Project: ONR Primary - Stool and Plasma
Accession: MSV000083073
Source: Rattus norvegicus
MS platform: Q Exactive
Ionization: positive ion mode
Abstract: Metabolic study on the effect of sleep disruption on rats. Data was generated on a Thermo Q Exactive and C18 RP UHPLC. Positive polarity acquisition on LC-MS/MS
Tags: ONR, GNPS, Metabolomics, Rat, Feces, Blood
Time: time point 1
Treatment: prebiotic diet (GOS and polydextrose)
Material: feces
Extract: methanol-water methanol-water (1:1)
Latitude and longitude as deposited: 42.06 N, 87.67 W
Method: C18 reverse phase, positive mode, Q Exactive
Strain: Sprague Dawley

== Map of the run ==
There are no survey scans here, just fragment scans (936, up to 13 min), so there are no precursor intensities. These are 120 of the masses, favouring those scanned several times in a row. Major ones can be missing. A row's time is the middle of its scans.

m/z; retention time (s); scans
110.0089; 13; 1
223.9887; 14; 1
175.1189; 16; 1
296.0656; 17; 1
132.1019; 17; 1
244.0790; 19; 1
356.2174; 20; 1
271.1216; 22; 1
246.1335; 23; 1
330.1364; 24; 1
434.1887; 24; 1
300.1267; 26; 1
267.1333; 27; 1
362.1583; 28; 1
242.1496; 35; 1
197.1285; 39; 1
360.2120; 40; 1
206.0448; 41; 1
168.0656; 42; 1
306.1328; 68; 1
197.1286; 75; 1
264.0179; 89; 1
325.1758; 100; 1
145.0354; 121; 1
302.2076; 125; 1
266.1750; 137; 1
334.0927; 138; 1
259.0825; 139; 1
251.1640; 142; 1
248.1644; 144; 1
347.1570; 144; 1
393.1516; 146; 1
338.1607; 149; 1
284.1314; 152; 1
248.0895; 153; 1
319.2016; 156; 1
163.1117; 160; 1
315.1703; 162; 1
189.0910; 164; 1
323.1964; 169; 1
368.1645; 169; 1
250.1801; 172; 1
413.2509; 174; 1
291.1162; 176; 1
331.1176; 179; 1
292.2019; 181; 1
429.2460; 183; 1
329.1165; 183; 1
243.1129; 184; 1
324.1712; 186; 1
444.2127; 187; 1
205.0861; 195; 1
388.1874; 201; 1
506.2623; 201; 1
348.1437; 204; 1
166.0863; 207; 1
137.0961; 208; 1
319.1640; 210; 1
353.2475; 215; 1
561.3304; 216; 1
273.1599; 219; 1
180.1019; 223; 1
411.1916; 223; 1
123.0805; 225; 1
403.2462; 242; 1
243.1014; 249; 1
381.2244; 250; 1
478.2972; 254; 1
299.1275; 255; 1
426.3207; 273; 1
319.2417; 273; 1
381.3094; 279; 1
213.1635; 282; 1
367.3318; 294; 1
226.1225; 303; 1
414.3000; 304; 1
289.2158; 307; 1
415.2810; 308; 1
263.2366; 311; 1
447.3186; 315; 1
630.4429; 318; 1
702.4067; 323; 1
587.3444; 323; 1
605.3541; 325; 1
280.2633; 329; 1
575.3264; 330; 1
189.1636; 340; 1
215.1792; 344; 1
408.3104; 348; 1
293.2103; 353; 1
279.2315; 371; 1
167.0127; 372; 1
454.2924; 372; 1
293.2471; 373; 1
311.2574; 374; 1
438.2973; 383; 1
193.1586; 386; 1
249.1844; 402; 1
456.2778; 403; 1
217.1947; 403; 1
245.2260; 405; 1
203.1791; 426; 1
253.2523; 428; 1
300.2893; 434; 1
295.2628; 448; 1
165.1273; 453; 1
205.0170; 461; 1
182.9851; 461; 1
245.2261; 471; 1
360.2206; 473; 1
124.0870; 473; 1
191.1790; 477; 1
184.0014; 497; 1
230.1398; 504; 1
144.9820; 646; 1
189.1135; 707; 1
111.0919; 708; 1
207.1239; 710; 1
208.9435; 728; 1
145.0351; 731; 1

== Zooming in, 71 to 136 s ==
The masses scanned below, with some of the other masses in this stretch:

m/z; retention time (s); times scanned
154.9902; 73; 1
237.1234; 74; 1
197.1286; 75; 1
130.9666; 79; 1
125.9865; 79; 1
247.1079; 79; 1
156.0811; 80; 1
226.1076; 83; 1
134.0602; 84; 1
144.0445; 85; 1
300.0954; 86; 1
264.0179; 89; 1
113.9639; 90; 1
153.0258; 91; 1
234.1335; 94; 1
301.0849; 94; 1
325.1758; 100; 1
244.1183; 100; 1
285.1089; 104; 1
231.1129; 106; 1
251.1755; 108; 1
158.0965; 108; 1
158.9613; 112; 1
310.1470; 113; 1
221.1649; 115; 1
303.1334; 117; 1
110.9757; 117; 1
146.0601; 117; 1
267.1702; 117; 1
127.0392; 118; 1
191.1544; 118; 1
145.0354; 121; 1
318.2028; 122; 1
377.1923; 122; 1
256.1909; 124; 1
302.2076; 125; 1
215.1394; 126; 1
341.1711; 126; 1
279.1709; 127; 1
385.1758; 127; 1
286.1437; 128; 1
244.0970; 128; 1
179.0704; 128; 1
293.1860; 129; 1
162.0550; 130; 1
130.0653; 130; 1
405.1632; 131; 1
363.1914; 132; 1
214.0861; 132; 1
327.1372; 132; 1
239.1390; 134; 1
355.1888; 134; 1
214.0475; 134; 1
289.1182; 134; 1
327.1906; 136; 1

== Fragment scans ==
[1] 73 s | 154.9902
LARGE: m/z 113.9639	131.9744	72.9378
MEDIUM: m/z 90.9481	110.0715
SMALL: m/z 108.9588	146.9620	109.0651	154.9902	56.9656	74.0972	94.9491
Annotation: Likely inorganic or metal-containing ion. Confidence 0.80.

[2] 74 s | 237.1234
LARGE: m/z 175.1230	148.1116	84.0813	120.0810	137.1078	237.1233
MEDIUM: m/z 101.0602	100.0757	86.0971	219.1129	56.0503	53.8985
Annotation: Likely formula C12H16N2O3 ([M+H]+, ion C12H17N2O3+). Confidence 0.80.
Annotated peaks: 56.0503 C3H6N+ loss of C9H11NO3 | 84.0813 C5H10N+ loss of C7H7NO3 | 86.0971 C5H12N+ loss of C7H5NO3 | 100.0757 C5H10NO+ loss of C7H7NO2 | 101.0602 C5H9O2+ loss of C7H8N2O | 120.0810 C8H10N+ loss of C4H7NO3 | 137.1078 C8H13N2+ loss of C4H4O3 | 148.1116 C10H14N+ loss of C2H3NO3 | 175.1230 C11H15N2+ loss of CH2O3 | 219.1129 C12H15N2O2+ loss of H2O | 237.1233 C12H17N2O3+ precursor

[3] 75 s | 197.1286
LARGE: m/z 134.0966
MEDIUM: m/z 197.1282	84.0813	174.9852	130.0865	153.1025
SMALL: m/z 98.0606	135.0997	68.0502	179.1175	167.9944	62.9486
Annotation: Likely alpha-Amino-1H-pyrrole-1-hexanoic acid, NC(CCCCn1cccc1)C(=O)O (C10H16N2O2, [M+H]+). Confidence 0.70. Likely class: Carboxylic acids and derivatives.
Candidates for C10H16N2O2 [M+H]+, with the chance of each: 0.70 alpha-Amino-1H-pyrrole-1-hexanoic acid, NC(CCCCn1cccc1)C(=O)O | 0.30 other
Annotated peaks: 84.0813 C5H10N+ loss of C5H7NO2 | 98.0606 C5H8NO+ loss of C5H9NO | 130.0865 C6H12NO2+ loss of C4H5N | 134.0966 C9H12N+ loss of CH5NO2 | 153.1025 C8H13N2O+ loss of C2H4O | 197.1282 C10H17N2O2+ precursor

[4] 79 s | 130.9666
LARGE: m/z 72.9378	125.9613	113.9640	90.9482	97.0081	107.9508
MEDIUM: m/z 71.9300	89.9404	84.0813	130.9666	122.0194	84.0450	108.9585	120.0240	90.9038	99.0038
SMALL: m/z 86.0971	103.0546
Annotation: Likely inorganic or metal-containing ion. Confidence 0.80.

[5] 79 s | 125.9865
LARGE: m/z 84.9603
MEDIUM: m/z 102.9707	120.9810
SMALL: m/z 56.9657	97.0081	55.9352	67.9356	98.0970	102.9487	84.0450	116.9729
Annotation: Likely calcium adduct ion: CaC3H4NO2+. Confidence 0.65.

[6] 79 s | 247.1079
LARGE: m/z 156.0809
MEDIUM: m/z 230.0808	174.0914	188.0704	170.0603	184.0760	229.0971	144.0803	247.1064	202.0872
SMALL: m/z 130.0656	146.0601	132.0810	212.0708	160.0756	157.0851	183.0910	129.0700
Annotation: Likely formula C13H14N2O3 ([M+H]+, ion C13H15N2O3+). Confidence 0.95.
Candidates for C13H14N2O3 [M+H]+, with the chance of each: 0.43 O=C(O)C1Cc2c([nH]c3ccccc23)C(CO)N1 | 0.04 2-amino-5-(1H-indol-3-yl)-4-oxopentanoic acid, NC(CC(=O)Cc1c[nH]c2ccccc12)C(=O)O | 0.53 other
Annotated peaks: 129.0700 C10H9+ loss of C3H6N2O3 | 130.0656 C9H8N+ loss of C4H7NO3 | 132.0810 C9H10N+ loss of C4H5NO3 | 144.0803 C10H10N+ loss of C3H5NO3 | 146.0601 C9H8NO+ loss of C4H7NO2 | 156.0809 C11H10N+ loss of C2H5NO3 | 160.0756 C10H10NO+ loss of C3H5NO2 | 170.0603 C11H8NO+ loss of C2H7NO2 | 174.0914 C11H12NO+ loss of C2H3NO2 | 184.0760 C12H10NO+ loss of CH5NO2 | 188.0704 C11H10NO2+ loss of C2H5NO | 202.0872 C12H12NO2+ loss of CH3NO | 212.0708 C13H10NO2+ loss of H2O + NH3 | 229.0971 C13H13N2O2+ loss of H2O | 230.0808 C13H12NO3+ loss of NH3 | 247.1064 C13H15N2O3+ precursor

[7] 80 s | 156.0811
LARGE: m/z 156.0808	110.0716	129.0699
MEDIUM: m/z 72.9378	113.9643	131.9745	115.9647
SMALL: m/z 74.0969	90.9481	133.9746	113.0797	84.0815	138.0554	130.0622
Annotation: Best ion formula, uncertain: C11H10N+.

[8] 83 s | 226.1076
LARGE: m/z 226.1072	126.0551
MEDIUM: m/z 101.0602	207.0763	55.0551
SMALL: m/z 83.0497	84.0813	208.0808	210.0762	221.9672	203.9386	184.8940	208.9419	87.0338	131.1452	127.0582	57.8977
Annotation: Likely formula C11H15NO4 ([M+H]+, ion C11H16NO4+). A better scan would help confirm this. Confidence 0.86.
Candidates for C11H15NO4 [M+H]+, with the chance of each: 0.15 5-(3-hydroxy-2-methyl-4-oxo-1-pyridinyl)pentanoic acid, Cc1c(O)c(=O)ccn1CCCCC(=O)O | 0.05 Cc1cc(O)cc(=O)n1CCCCC(=O)O (in silico) | 0.80 other
Annotated peaks: 55.0551 C4H7+ loss of C7H9NO4 | 83.0497 C5H7O+ loss of C6H9NO3 | 84.0813 C5H10N+ loss of C6H6O4 | 101.0602 C5H9O2+ loss of C6H7NO2 | 126.0551 C6H8NO2+ loss of C5H8O2 | 210.0762 C10H12NO4+ loss of CH4 | 226.1072 C11H16NO4+ precursor

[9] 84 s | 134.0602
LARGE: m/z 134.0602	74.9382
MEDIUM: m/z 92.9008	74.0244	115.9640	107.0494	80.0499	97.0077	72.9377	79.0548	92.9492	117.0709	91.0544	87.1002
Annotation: Best ion formula, uncertain: C8H8NO+.

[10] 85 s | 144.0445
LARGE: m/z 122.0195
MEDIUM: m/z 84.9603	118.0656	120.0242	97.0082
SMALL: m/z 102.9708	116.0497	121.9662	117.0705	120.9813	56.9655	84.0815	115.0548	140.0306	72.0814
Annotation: Best ion formula, uncertain: C9H6NO+. A better scan would help confirm this. Much of the strong signal is not assigned to this ion.

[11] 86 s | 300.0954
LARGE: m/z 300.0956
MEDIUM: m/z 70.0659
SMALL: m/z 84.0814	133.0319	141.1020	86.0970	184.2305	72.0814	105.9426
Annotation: Small ions: 86.0970 C5H12N+, 84.0814 C5H10N+, 72.0814 C4H10N+. Possible markers: 86.0970 (leucine or isoleucine immonium), 84.0814 (lysine or pipecolate immonium).

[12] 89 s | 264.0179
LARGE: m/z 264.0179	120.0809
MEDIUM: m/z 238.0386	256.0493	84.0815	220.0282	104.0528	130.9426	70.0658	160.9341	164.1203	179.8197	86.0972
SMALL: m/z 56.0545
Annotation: Losses from the precursor: CO2 to 220.0282. Small ions: 70.0658 C4H8N+. Possible markers: 70.0658 (proline immonium).

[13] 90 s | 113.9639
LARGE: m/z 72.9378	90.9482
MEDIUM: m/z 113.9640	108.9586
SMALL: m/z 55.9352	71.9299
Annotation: Likely iron adduct ion: FeC2H4NO+. Confidence 0.97.

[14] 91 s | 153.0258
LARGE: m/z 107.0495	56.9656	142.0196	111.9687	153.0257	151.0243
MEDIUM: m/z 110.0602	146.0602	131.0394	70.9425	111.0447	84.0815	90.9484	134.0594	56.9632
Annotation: Small ions: 107.0495 C7H7O+.

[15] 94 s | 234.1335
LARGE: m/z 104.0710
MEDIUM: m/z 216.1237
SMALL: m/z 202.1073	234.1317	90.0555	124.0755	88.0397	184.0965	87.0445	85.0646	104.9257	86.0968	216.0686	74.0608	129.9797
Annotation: [M+H]+ of C10H19NO5; best candidate, uncertain: Methyl pantothenate, COC(=O)CCNC(=O)C(O)C(C)(C)CO. Confidence 0.61. Likely class: Carboxylic acids and derivatives.
Candidates for C10H19NO5 [M+H]+, with the chance of each: 0.61 Methyl pantothenate, COC(=O)CCNC(=O)C(O)C(C)(C)CO | 0.39 other
Annotated peaks: 74.0608 C3H8NO+ loss of C7H12O4 | 85.0646 C5H9O+ loss of C5H11NO4 | 86.0968 C5H12N+ loss of C5H8O5 | 87.0445 C4H7O2+ loss of C6H13NO3 | 88.0397 C3H6NO2+ loss of C7H14O3 | 90.0555 C3H8NO2+ loss of C7H12O3 | 104.0710 C4H10NO2+ loss of C6H10O3 | 124.0755 C7H10NO+ | 184.0965 C9H14NO3+ | 202.1073 C9H16NO4+ loss of CH4O | 216.1237 C10H18NO4+ loss of H2O | 234.1317 C10H20NO5+ precursor

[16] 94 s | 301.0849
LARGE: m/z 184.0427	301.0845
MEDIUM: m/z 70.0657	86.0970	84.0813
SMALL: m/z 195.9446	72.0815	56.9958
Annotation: Best ion formula, uncertain: C12H17N2O5S+. Confidence 0.79.
Annotated peaks: 70.0657 C4H8N+ | 72.0815 C4H10N+ | 84.0813 C5H10N+ | 86.0970 C5H12N+ | 184.0427 C8H10NO2S+ loss of C4H7NO3 | 301.0845 C12H17N2O5S+ precursor

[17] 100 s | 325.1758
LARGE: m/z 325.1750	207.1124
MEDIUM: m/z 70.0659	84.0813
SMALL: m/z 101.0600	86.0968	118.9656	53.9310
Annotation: The ion is C16H25N2O5+. Confidence 0.97.
Annotated peaks: 70.0659 C4H8N+ | 84.0813 C5H10N+ | 86.0968 C5H12N+ | 101.0600 C5H9O2+ | 207.1124 C11H15N2O2+ loss of C5H10O3 | 325.1750 C16H25N2O5+ precursor

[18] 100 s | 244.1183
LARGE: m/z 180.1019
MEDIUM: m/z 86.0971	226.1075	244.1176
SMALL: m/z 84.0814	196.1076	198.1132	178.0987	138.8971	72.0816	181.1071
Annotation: Likely formula C11H17NO5 ([M+H]+, ion C11H18NO5+). Confidence 0.78.
Annotated peaks: 72.0816 C4H10N+ loss of C7H8O5 | 84.0814 C5H10N+ loss of C6H8O5 | 86.0971 C5H12N+ loss of C6H6O5 | 180.1019 C10H14NO2+ loss of CH2O2 + H2O | 198.1132 C10H16NO3+ loss of CH2O2 | 226.1075 C11H16NO4+ loss of H2O | 244.1176 C11H18NO5+ precursor

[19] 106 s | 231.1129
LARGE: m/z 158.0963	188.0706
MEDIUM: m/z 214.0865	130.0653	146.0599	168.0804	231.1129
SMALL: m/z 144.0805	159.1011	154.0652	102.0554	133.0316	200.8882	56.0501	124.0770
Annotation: Tetrahydroharman-3-carboxylic acid, C13H14N2O2, [M+H]+, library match (level 2). SMILES CC1NC(C(=O)O)Cc2c1[nH]c1ccccc21. Class: Harmala alkaloids.
Annotated peaks: 56.0501 C3H6N+ loss of C10H9NO2 | 102.0554 C4H8NO2+ loss of C9H7N | 130.0653 C9H8N+ indolylmethyl (quinolinium) | 144.0805 C10H10N+ loss of C3H5NO2 | 146.0599 C9H8NO+ loss of C4H7NO | 154.0652 C11H8N+ loss of C2H7NO2 | 158.0963 C11H12N+ loss of C2H3NO2 | 168.0804 C12H10N+ loss of CH5NO2 | 188.0706 C11H10NO2+ loss of C2H5N | 214.0865 C13H12NO2+ loss of NH3 | 231.1129 C13H15N2O2+ precursor

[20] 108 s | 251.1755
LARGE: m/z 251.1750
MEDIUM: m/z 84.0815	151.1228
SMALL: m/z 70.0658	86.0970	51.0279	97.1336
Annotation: The ion is C14H23N2O2+. Confidence 0.95.
Annotated peaks: 70.0658 C4H8N+ loss of C10H15NO2 | 84.0815 C5H10N+ loss of C9H13NO2 | 86.0970 C5H12N+ loss of C9H11NO2 | 151.1228 C9H15N2+ loss of C5H8O2 | 251.1750 C14H23N2O2+ precursor

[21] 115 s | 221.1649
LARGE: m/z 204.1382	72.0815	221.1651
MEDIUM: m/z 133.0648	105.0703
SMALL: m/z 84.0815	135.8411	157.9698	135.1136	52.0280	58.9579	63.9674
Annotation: Likely formula C13H20N2O ([M+H]+, ion C13H21N2O+). Confidence 0.99.
Annotated peaks: 72.0815 C4H10N+ loss of C9H11NO | 84.0815 C5H10N+ loss of C8H11NO | 105.0703 C8H9+ loss of C5H12N2O | 133.0648 C9H9O+ loss of C4H12N2 | 204.1382 C13H18NO+ loss of NH3 | 221.1651 C13H21N2O+ precursor

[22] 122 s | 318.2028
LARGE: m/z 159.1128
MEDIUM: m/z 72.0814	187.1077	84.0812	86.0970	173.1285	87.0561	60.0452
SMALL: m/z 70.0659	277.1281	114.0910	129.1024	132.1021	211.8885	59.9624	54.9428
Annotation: Likely formula C14H27N3O5 ([M+H]+, ion C14H28N3O5+). Confidence 0.97. Likely class: Carboxylic acids and derivatives.
Candidates for C14H27N3O5 [M+H]+, with the chance of each: 0.15 Ser-Val-Leu, CC(C)CC(NC(=O)C(NC(=O)C(N)CO)C(C)C)C(=O)O | 0.12 Ser-Val-Ile, CCC(C)C(NC(=O)C(NC(=O)C(N)CO)C(C)C)C(=O)O | 0.73 other
Annotated peaks: 60.0452 C2H6NO+ | 70.0659 C4H8N+ | 72.0814 C4H10N+ | 84.0812 C5H10N+ | 86.0970 C5H12N+ | 87.0561 C3H7N2O+ | 114.0910 C6H12NO+ | 129.1024 C6H13N2O+ loss of C8H15NO4 | 132.1021 C6H14NO2+ loss of C8H14N2O3 | 159.1128 C7H15N2O2+ loss of C7H13NO3 | 173.1285 C8H17N2O2+ loss of C6H11NO3 | 187.1077 C8H15N2O3+ loss of C6H13NO2

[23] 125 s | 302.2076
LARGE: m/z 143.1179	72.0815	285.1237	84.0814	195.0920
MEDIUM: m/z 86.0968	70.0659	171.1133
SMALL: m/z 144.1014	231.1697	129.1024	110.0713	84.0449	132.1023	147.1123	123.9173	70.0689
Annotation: Likely formula C14H27N3O4 ([M+H]+, ion C14H28N3O4+). Confidence 0.94.
Candidates for C14H27N3O4 [M+H]+, with the chance of each: 0.17 Ala-Val-Ile, CCC(C)C(NC(=O)C(NC(=O)C(C)N)C(C)C)C(=O)O | 0.12 Ala-Val-Leu, CC(C)CC(NC(=O)C(NC(=O)C(C)N)C(C)C)C(=O)O | 0.71 other
Annotated peaks: 70.0659 C4H8N+ | 72.0815 C4H10N+ | 84.0449 C4H6NO+ | 84.0814 C5H10N+ | 86.0968 C5H12N+ | 110.0713 C5H8N3+ loss of C9H20O4 | 129.1024 C6H13N2O+ loss of C8H15NO3 | 132.1023 C6H14NO2+ loss of C8H14N2O2 | 143.1179 C7H15N2O+ loss of C7H13NO3 | 144.1014 C7H14NO2+ loss of C7H14N2O2 | 147.1123 C6H15N2O2+ loss of C8H13NO2 | 171.1133 C8H15N2O2+ loss of C6H13NO2

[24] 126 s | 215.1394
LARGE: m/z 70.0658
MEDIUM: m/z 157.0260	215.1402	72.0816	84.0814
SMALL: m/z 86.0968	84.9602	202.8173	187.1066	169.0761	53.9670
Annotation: Likely formula C10H18N2O3 ([M+H]+, ion C10H19N2O3+). Confidence 0.96.
Candidates for C10H18N2O3 [M+H]+, with the chance of each: 0.25 H-Pro-Val-OH, CC(C)C(NC(=O)C1CCCN1)C(=O)O | 0.75 other
Annotated peaks: 70.0658 C4H8N+ loss of C6H11NO3 | 72.0816 C4H10N+ loss of C6H9NO3 | 84.0814 C5H10N+ loss of C5H9NO3 | 86.0968 C5H12N+ loss of C5H7NO3 | 215.1402 C10H19N2O3+ precursor

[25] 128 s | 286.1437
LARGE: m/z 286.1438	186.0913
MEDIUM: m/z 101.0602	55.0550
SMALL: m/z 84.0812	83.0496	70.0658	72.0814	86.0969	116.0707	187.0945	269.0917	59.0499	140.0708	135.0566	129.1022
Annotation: The ion is C17H20NO3+. Confidence 1.00.
Annotated peaks: 55.0550 C4H7+ | 70.0658 C4H8N+ | 72.0814 C4H10N+ | 83.0496 C5H7O+ | 84.0812 C5H10N+ | 86.0969 C5H12N+ | 101.0602 C5H9O2+ loss of C12H11NO | 116.0707 C5H10NO2+ loss of C12H10O | 186.0913 C12H12NO+ loss of C5H8O2 | 286.1438 C17H20NO3+ precursor

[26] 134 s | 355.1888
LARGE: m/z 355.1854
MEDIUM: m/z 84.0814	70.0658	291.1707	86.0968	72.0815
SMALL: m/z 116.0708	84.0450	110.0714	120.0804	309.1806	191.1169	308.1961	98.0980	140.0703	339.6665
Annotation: Small ions: 116.0708 C5H10NO2+, 110.0714 C5H8N3+, 86.0968 C5H12N+, 84.0814 C5H10N+, 84.0450 C4H6NO+, 72.0815 C4H10N+, 70.0658 C4H8N+. Possible markers: 110.0714 (histidine immonium), 86.0968 (leucine or isoleucine immonium), 84.0814 (lysine or pipecolate immonium). Formula candidates: C16H28N4O3P+ 0.11.

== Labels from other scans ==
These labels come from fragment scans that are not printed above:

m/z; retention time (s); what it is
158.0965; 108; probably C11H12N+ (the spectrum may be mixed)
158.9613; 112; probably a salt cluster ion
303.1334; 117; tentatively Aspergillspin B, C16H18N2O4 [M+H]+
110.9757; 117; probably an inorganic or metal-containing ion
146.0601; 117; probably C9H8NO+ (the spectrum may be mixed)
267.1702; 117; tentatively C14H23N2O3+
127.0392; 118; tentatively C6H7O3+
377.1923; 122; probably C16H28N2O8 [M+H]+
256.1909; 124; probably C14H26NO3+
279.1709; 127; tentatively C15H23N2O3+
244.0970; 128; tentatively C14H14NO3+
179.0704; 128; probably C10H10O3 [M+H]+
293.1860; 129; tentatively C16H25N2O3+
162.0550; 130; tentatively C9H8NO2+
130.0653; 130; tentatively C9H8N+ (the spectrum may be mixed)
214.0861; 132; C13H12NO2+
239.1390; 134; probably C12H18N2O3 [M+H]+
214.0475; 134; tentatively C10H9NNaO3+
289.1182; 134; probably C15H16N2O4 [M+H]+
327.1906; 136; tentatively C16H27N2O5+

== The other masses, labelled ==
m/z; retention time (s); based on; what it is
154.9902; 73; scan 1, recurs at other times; probably an inorganic or metal-containing ion (perhaps background, or a peak's tail)
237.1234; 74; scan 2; probably C12H16N2O3 [M+H]+
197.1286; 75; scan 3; likely alpha-Amino-1H-pyrrole-1-hexanoic acid, C10H16N2O2 [M+H]+
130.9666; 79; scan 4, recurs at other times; probably an inorganic or metal-containing ion (perhaps background, or a peak's tail)
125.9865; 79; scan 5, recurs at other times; probably a calcium adduct ion (perhaps background, or a peak's tail)
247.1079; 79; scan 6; probably C13H14N2O3 [M+H]+
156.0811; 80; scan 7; tentatively C11H10N+
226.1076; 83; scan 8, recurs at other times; probably C11H15NO4 [M+H]+ (perhaps background, or a peak's tail)
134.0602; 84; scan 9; tentatively C8H8NO+
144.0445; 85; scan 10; tentatively C9H6NO+ (the spectrum may be mixed)
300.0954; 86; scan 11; unassigned
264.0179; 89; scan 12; unassigned
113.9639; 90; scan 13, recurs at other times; probably an iron adduct ion (perhaps background, or a peak's tail)
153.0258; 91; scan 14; unassigned
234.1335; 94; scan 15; tentatively Methyl pantothenate, C10H19NO5 [M+H]+
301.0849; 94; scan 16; tentatively C12H17N2O5S+
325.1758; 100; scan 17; C16H25N2O5+
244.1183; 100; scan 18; probably C11H17NO5 [M+H]+
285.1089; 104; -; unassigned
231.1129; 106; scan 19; putatively Tetrahydroharman-3-carboxylic acid, C13H14N2O2 [M+H]+
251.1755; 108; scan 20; C14H23N2O2+
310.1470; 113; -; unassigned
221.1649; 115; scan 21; probably C13H20N2O [M+H]+
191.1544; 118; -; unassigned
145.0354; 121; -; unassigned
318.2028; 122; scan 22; probably C14H27N3O5 [M+H]+
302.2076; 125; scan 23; probably C14H27N3O4 [M+H]+
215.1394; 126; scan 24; probably C10H18N2O3 [M+H]+
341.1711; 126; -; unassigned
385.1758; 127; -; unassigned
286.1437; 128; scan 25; C17H20NO3+
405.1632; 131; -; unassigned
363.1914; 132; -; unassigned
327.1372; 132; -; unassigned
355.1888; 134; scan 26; unassigned